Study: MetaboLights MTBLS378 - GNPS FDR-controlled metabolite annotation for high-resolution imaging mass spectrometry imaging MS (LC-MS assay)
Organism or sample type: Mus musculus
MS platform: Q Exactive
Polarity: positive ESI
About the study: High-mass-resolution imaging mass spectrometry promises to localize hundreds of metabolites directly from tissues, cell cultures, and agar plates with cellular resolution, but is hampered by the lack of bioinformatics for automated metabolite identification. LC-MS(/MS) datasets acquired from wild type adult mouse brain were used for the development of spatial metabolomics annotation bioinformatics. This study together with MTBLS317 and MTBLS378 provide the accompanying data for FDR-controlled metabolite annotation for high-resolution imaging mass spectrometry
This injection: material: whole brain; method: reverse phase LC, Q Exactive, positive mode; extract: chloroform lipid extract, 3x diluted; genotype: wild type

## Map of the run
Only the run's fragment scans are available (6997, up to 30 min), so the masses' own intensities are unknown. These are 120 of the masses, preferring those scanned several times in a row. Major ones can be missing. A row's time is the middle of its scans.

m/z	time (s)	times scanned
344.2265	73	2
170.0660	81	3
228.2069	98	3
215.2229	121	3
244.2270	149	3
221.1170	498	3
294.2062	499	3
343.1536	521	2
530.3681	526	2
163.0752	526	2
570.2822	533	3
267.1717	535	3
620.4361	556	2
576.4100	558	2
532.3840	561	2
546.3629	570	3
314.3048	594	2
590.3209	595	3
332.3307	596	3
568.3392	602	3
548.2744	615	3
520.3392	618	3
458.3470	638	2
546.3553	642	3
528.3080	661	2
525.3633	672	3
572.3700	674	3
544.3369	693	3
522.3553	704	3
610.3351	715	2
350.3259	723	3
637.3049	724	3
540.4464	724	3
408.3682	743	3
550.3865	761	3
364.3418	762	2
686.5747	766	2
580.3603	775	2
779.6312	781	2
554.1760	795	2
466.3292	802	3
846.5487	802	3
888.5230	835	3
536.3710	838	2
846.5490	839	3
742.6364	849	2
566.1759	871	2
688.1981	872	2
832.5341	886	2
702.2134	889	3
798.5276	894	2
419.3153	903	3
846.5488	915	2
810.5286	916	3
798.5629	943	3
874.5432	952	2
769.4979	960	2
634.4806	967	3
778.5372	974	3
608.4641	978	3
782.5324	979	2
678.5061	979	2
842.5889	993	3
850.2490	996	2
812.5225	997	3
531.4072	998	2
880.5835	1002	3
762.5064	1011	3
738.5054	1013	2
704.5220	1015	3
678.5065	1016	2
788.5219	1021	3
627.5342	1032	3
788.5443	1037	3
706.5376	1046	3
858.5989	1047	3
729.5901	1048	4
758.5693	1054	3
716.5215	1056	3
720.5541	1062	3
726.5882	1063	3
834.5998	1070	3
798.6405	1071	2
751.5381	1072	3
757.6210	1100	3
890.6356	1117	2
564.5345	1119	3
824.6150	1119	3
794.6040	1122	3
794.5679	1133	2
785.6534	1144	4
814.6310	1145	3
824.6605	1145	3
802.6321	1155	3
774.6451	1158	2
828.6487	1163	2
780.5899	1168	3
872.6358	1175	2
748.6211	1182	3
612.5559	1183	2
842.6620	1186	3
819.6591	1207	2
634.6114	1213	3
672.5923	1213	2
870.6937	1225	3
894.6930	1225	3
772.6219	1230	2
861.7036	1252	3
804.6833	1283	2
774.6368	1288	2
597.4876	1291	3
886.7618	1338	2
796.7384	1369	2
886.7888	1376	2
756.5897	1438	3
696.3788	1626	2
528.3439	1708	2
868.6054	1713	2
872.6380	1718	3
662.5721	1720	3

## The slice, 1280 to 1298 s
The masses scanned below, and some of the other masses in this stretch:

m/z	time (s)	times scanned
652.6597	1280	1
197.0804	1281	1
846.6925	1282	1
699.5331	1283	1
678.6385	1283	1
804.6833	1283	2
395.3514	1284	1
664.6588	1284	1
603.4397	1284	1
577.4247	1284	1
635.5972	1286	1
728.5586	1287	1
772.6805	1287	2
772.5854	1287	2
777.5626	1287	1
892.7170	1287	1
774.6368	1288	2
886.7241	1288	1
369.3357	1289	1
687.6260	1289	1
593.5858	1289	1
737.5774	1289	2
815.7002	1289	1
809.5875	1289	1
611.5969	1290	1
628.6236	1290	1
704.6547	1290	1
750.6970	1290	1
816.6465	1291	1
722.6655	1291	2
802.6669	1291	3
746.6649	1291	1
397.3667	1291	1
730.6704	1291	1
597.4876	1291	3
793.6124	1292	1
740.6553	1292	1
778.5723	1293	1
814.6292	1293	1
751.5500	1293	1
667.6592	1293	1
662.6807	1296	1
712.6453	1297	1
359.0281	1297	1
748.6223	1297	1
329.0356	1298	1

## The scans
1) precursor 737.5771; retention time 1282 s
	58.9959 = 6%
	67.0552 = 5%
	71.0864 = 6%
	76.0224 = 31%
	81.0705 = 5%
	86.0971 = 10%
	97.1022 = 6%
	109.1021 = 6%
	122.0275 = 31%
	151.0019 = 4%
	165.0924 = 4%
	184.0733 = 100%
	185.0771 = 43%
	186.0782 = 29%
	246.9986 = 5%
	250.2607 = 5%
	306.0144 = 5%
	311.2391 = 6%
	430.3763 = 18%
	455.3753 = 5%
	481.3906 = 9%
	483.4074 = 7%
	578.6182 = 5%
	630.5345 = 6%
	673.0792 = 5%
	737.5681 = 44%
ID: By mass alone: 109.1021 C8H13+, 97.1022 C7H13+, 86.0971 C5H12N+, 71.0864 C5H11+. No confident formula. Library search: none.

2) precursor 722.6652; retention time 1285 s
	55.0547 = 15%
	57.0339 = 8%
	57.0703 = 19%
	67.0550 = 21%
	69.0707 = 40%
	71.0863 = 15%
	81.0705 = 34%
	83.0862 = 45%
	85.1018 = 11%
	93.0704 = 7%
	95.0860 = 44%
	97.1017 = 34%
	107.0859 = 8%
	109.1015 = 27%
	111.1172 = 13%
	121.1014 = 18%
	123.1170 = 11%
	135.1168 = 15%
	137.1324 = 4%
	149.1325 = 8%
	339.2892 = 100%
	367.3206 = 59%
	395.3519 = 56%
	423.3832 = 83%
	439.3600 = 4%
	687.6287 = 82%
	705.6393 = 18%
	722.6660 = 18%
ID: [M+NH4]+ of DG 42:2, C45H84O5 (rule-based lipid annotation).
Peak formulas, by exact mass:
55.0547: C4H7+
57.0339: C3H5O+
57.0703: C4H9+
67.0550: C5H7+
69.0707: C5H9+
71.0863: C5H11+
81.0705: C6H9+
83.0862: C6H11+
85.1018: C6H13+
93.0704: C7H9+
95.0860: C7H11+
97.1017: C7H13+
107.0859: C8H11+
109.1015: C8H13+
111.1172: C8H15+
121.1014: C9H13+
123.1170: C9H15+
135.1168: C10H15+
137.1324: C10H17+
149.1325: C11H17+
367.3206: C23H43O3+
395.3519: C25H47O3+
423.3832: C27H51O3+
687.6287: C45H83O4+ loss of H2O + NH3
705.6393: C45H85O5+ loss of NH3
722.6660: C45H88NO5+ precursor

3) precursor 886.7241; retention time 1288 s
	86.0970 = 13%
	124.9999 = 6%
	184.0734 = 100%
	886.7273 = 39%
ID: phosphatidylcholine; PC 43:1; C51H100NO8P; [M+H]+.
Peak formulas, by exact mass:
86.0970: C5H12N+
124.9999: C2H6O4P+
886.7273: C51H101NO8P+ precursor

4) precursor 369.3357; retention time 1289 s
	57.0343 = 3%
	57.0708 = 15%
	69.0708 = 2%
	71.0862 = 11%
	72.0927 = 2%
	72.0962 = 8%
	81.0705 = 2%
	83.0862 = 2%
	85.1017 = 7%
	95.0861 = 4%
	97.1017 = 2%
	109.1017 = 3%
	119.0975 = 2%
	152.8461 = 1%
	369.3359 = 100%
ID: Likely the lipid MG 20:0 (C23H46O4, [M+H-H2O]+). Estimated probability 0.78.
Peak formulas, by exact mass:
57.0343: C3H5O+
57.0708: C4H9+
69.0708: C5H9+
71.0862: C5H11+
81.0705: C6H9+
83.0862: C6H11+
85.1017: C6H13+
95.0861: C7H11+
97.1017: C7H13+
109.1017: C8H13+
369.3359: C23H45O3+ precursor

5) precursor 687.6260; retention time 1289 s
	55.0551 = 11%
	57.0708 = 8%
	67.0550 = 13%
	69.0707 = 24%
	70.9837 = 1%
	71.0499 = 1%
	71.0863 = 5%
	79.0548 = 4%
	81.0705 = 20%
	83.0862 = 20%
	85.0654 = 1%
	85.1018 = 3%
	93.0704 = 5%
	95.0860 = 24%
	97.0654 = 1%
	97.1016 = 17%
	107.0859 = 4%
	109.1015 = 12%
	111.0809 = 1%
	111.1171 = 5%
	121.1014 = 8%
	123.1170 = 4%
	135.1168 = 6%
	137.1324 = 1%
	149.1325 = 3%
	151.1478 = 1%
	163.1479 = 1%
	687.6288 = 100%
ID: Comes out with scan 2, and together they fit one molecule, C45H84O5, as [M+NH4]+ there and [M+H-H2O]+ here. So this ion is probably C45H83O4+.
Peak formulas, by exact mass:
55.0551: C4H7+
57.0708: C4H9+
67.0550: C5H7+
69.0707: C5H9+
71.0863: C5H11+
79.0548: C6H7+
81.0705: C6H9+
83.0862: C6H11+
85.1018: C6H13+
93.0704: C7H9+
95.0860: C7H11+
97.1016: C7H13+
107.0859: C8H11+
109.1015: C8H13+
111.0809: C7H11O+
111.1171: C8H15+
121.1014: C9H13+
123.1170: C9H15+
135.1168: C10H15+
137.1324: C10H17+
149.1325: C11H17+
163.1479: C12H19+
687.6288: C45H83O4+ precursor

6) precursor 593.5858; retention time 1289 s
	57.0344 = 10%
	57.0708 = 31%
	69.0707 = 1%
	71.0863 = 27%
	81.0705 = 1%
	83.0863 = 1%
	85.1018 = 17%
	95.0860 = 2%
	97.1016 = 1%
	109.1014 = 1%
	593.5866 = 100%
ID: Composition C39H77O3+; not identified further. Another ion of the same compound would help confirm this. Estimated probability 0.97.
Peak formulas, by exact mass:
57.0344: C3H5O+
57.0708: C4H9+
69.0707: C5H9+
71.0863: C5H11+
85.1018: C6H13+
95.0860: C7H11+
593.5866: C39H77O3+ precursor

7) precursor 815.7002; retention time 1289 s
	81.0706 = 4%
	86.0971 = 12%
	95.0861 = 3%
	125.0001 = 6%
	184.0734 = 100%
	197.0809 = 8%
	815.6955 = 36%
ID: SM 42:1;O2, C47H95N2O6P, [M+H]+; sphingomyelin by its class-specific fragments.
Peak formulas, by exact mass:
86.0971: C5H12N+
125.0001: C2H6O4P+
815.6955: C47H96N2O6P+ precursor

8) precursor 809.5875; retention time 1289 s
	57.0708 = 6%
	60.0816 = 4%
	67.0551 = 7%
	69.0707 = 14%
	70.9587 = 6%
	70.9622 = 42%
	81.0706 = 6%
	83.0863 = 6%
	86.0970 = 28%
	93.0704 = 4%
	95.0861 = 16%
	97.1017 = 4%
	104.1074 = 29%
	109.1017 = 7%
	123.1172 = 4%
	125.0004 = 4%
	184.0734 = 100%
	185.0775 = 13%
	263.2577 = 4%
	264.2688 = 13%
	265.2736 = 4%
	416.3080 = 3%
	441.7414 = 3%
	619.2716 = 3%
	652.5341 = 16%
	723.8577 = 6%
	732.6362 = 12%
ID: By mass alone: 109.1017 C8H13+, 104.1074 C5H14NO+, 95.0861 C7H11+, 86.0970 C5H12N+, 83.0863 C6H11+, 81.0706 C6H9+, 69.0707 C5H9+, 67.0551 C5H7+. Often a marker: 104.1074 (choline); isomers are possible. No confident formula. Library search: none.

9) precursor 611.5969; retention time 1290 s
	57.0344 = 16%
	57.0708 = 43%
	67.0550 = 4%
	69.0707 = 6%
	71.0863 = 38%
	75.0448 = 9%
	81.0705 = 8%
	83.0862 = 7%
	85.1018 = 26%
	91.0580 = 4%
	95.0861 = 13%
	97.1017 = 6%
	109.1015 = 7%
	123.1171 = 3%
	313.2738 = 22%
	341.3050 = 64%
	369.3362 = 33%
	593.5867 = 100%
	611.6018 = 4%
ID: Composition C39H79O4+; not identified further. Estimated probability 1.00. Likely class: Glycerolipids.
Peak formulas, by exact mass:
57.0344: C3H5O+
57.0708: C4H9+
67.0550: C5H7+
69.0707: C5H9+
71.0863: C5H11+
75.0448: C3H7O2+
81.0705: C6H9+
83.0862: C6H11+
85.1018: C6H13+
95.0861: C7H11+
97.1017: C7H13+
109.1015: C8H13+
313.2738: C19H37O3+
341.3050: C21H41O3+
593.5867: C39H77O3+ loss of H2O
611.6018: C39H79O4+ precursor

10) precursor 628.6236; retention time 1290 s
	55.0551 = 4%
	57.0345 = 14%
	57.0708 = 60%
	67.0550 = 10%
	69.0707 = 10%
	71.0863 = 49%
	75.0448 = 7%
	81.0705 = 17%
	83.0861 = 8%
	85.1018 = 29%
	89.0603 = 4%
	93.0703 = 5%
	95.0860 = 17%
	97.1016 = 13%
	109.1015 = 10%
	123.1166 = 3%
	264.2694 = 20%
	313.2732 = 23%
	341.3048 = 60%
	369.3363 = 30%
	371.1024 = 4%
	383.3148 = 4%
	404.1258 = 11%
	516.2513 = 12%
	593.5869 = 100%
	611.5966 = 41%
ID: Likely formula C39H78O4 ([M+NH4]+, ion C39H82NO4+). Estimated probability 0.98. Likely class: Glycerolipids.
Peak formulas, by exact mass:
57.0345: C3H5O+
57.0708: C4H9+
67.0550: C5H7+
69.0707: C5H9+
71.0863: C5H11+
75.0448: C3H7O2+
81.0705: C6H9+
83.0861: C6H11+
85.1018: C6H13+
93.0703: C7H9+
95.0860: C7H11+
97.1016: C7H13+
109.1015: C8H13+
264.2694: C18H34N+
593.5869: C39H77O3+ loss of H2O + NH3

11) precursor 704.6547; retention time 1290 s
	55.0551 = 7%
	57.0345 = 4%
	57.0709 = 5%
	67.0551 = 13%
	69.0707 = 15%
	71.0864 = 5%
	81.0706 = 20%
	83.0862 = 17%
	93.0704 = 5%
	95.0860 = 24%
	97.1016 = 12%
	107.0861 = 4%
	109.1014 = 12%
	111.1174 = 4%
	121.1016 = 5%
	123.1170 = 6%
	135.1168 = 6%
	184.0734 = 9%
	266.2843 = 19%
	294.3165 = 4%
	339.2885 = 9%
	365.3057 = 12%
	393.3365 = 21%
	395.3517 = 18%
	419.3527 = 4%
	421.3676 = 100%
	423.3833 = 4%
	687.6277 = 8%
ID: Best ion formula, uncertain: C45H86NO4+. Estimated probability 0.59.
Structure candidates for C45H86NO4 [M]+, most likely first:
2,3-bis[[(E)-octadec-9-enoyl]oxy]propyl-triethylazanium, CCCCCCCCC=CCCCCCCCC(=O)OCC(C[N+](CC)(CC)CC)OC(=O)CCCCCCCC=CCCCCCCCC: 19%
not listed: 81%
Peak formulas, by exact mass:
55.0551: C4H7+
57.0345: C3H5O+
57.0709: C4H9+
67.0551: C5H7+
69.0707: C5H9+
71.0864: C5H11+
81.0706: C6H9+
83.0862: C6H11+
93.0704: C7H9+
95.0860: C7H11+
97.1016: C7H13+
107.0861: C8H11+
109.1014: C8H13+
121.1016: C9H13+
123.1170: C9H15+
135.1168: C10H15+
266.2843: C18H36N+
365.3057: C23H41O3+
393.3365: C25H45O3+
421.3676: C27H49O3+

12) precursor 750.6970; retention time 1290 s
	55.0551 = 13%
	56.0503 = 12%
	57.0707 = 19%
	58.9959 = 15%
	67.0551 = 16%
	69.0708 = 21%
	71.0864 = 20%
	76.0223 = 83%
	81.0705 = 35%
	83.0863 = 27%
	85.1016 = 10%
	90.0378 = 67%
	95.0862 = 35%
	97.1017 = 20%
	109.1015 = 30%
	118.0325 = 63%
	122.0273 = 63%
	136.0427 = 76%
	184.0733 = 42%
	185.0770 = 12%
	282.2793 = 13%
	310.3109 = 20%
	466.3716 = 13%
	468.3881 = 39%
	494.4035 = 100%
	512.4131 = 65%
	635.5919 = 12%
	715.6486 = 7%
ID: By mass alone: 109.1015 C8H13+, 97.1017 C7H13+, 95.0862 C7H11+, 85.1016 C6H13+, 83.0863 C6H11+, 81.0705 C6H9+, 71.0864 C5H11+, 67.0551 C5H7+, 57.0707 C4H9+, 56.0503 C3H6N+, 55.0551 C4H7+. No confident formula. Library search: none.

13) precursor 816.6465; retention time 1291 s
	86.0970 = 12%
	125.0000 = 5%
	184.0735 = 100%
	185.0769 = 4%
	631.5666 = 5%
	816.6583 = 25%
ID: Fragments are those of a phosphatidylcholine. Mass fits PC 38:1, C46H90NO8P, as [M+H]+. Sum composition; the individual chains are not resolved.
Peak formulas, by exact mass:
86.0970: C5H12N+
125.0000: C2H6O4P+
631.5666: C41H75O4+
816.6583: C46H91NO8P+ precursor

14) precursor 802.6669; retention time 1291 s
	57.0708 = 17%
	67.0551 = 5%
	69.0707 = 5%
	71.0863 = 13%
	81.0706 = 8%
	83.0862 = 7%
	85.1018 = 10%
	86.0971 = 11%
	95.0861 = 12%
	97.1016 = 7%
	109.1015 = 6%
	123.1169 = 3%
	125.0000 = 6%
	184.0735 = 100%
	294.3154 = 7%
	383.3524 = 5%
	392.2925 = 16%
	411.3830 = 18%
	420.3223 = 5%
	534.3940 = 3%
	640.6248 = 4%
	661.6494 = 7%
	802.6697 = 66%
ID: Best ion formula, uncertain: C46H93NO7P+. Estimated probability 0.75. Likely class: Glycerophospholipids.
Peak formulas, by exact mass:
57.0708: C4H9+
67.0551: C5H7+
69.0707: C5H9+
71.0863: C5H11+
81.0706: C6H9+
83.0862: C6H11+
85.1018: C6H13+
86.0971: C5H12N+
95.0861: C7H11+
97.1016: C7H13+
109.1015: C8H13+
125.0000: C2H6O4P+
383.3524: C24H47O3+
392.2925: C20H43NO4P+
661.6494: C44H85O3+
802.6697: C46H93NO7P+ precursor

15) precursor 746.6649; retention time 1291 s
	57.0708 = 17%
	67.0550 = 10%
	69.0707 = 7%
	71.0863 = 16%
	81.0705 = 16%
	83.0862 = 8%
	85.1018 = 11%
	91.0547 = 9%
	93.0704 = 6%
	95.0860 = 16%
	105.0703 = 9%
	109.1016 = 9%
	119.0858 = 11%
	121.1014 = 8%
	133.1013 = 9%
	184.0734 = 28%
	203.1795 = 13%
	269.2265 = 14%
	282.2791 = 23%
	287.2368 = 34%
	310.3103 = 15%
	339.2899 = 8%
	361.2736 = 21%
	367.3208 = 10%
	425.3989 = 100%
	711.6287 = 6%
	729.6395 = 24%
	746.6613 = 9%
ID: Composition C47H88NO5+; not identified further. Estimated probability 0.99. Likely class: Glycerolipids.
Peak formulas, by exact mass:
57.0708: C4H9+
67.0550: C5H7+
69.0707: C5H9+
71.0863: C5H11+
81.0705: C6H9+
83.0862: C6H11+
85.1018: C6H13+
91.0547: C7H7+
93.0704: C7H9+
95.0860: C7H11+
105.0703: C8H9+
109.1016: C8H13+
119.0858: C9H11+
121.1014: C9H13+
133.1013: C10H13+
203.1795: C15H23+
269.2265: C20H29+
282.2791: C18H36NO+
339.2899: C21H39O3+
367.3208: C23H43O3+
425.3989: C27H53O3+
711.6287: C47H83O4+ loss of H2O + NH3
729.6395: C47H85O5+ loss of NH3
746.6613: C47H88NO5+ precursor

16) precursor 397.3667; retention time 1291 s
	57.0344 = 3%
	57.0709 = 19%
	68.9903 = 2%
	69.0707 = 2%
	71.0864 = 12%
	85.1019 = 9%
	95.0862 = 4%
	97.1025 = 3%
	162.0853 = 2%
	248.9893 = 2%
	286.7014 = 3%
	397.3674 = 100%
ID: A weak lead: MG 22:0, C25H50O4, [M+H-H2O]+. Estimated probability 0.53.
Peak formulas, by exact mass:
57.0344: C3H5O+
57.0709: C4H9+
69.0707: C5H9+
71.0864: C5H11+
85.1019: C6H13+
95.0862: C7H11+
97.1025: C7H13+
397.3674: C25H49O3+ precursor

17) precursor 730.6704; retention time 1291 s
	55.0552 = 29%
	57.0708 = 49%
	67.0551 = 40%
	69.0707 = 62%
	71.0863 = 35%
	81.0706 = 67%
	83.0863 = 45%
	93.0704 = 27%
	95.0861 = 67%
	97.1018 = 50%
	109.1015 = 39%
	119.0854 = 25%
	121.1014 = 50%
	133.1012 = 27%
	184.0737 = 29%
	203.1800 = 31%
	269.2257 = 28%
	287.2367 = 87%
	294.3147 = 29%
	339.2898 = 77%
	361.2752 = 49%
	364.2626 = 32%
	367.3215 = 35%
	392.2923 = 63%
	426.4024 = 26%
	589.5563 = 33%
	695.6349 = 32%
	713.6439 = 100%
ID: Neutral losses: H2O + NH3 to 695.6349. By mass alone: 133.1012 C10H13+, 121.1014 C9H13+, 119.0854 C9H11+, 109.1015 C8H13+, 97.1018 C7H13+, 95.0861 C7H11+, 93.0704 C7H9+, 83.0863 C6H11+, 81.0706 C6H9+, 71.0863 C5H11+, 69.0707 C5H9+, 67.0551 C5H7+, 57.0708 C4H9+. No confident formula. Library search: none.

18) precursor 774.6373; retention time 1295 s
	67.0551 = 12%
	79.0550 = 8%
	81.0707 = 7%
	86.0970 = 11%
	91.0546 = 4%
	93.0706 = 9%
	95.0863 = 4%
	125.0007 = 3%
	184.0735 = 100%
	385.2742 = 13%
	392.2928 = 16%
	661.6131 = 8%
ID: Level 3: PC O-36:1 | C44H88NO7P | [M+H]+. Only the total of carbons and double bonds is known.
Peak formulas, by exact mass:
67.0551: C5H7+
79.0550: C6H7+
81.0707: C6H9+
86.0970: C5H12N+
91.0546: C7H7+
93.0706: C7H9+
392.2928: C20H43NO4P+
661.6131: C43H81O4+

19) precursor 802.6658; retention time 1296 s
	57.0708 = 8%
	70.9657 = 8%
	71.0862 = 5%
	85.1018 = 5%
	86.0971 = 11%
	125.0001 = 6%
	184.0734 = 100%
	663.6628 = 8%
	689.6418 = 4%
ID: Lipid: PC O-38:1 (C46H92NO7P, [M+H]+).
Peak formulas, by exact mass:
57.0708: C4H9+
71.0862: C5H11+
85.1018: C6H13+
86.0971: C5H12N+
125.0001: C2H6O4P+

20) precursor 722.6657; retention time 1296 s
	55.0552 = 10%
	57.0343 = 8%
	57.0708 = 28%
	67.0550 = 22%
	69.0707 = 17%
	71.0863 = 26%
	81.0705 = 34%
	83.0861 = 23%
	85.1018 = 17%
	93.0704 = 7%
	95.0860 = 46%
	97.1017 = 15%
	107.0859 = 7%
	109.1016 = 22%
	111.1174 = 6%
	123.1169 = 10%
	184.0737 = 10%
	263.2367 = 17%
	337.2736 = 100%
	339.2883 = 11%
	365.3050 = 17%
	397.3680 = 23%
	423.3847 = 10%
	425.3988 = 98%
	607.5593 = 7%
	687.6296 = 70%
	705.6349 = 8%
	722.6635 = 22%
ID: diacylglycerol; DG 18:2_24:0; C45H84O5; [M+NH4]+. Chain lengths come from the fragments; sn-positions and double-bond positions are open.
Peak formulas, by exact mass:
55.0552: C4H7+
57.0343: C3H5O+
57.0708: C4H9+
67.0550: C5H7+
69.0707: C5H9+
71.0863: C5H11+
81.0705: C6H9+
83.0861: C6H11+
85.1018: C6H13+
93.0704: C7H9+
95.0860: C7H11+
97.1017: C7H13+
107.0859: C8H11+
109.1016: C8H13+
111.1174: C8H15+
123.1169: C9H15+
365.3050: C23H41O3+
397.3680: C25H49O3+
423.3847: C27H51O3+
687.6296: C45H83O4+ loss of H2O + NH3
722.6635: C45H88NO5+ precursor

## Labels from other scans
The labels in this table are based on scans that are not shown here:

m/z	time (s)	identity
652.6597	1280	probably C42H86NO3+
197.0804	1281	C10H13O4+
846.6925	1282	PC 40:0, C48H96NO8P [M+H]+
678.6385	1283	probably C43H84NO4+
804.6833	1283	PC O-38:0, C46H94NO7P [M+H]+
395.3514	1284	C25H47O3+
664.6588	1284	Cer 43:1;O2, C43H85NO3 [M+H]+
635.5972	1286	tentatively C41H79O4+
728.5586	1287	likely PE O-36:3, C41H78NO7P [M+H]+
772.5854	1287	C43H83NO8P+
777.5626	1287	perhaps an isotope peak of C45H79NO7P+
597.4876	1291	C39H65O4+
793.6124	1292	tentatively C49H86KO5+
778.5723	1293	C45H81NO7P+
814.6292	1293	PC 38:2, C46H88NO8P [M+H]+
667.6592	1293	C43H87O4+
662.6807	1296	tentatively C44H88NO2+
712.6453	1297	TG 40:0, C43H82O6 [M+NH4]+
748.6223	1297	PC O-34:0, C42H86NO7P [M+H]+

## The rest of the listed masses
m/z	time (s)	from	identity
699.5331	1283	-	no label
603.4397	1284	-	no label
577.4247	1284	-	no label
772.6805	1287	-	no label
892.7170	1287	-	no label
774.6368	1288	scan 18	PC O-36:1, C44H88NO7P [M+H]+
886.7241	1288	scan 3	PC 43:1, C51H100NO8P [M+H]+
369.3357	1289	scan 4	likely MG 20:0, C23H46O4 [M+H-H2O]+
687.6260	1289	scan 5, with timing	probably [M+H-H2O]+ of the molecule that gives 722.6655 (DG 42:2)
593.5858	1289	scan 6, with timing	probably [M+H-H2O]+ of the molecule that gives 628.6236 (C39H78O4)
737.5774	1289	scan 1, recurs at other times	no label (perhaps background, or a peak's tail)
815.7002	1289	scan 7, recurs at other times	SM 42:1;O2, C47H95N2O6P [M+H]+ (perhaps background, or a peak's tail)
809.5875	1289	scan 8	no label
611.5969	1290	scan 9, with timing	probably [M+H]+ of the molecule that gives 628.6236 (C39H78O4)
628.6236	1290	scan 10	probably C39H78O4 [M+NH4]+
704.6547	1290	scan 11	tentatively C45H86NO4+
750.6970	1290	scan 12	no label
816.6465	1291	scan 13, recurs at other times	PC 38:1, C46H90NO8P [M+H]+ (perhaps background, or a peak's tail)
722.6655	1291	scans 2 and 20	DG 42:2, C45H84O5 [M+NH4]+
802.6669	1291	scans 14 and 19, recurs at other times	PC O-38:1, C46H92NO7P [M+H]+ (perhaps background, or a peak's tail)
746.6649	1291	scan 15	C47H88NO5+
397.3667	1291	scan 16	tentatively MG 22:0, C25H50O4 [M+H-H2O]+
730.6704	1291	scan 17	no label
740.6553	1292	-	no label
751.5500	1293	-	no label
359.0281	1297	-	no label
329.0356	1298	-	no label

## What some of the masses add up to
- At 1290 s, 3 masses probably come from one molecule, C39H78O4: 628.6236 [M+NH4]+, 611.5969 [M+H]+ and 593.5858 [M+H-H2O]+.
- At 1291 s, 2 masses probably come from one molecule, DG 42:2 (C45H84O5): 722.6655 [M+NH4]+ and 687.6260 [M+H-H2O]+.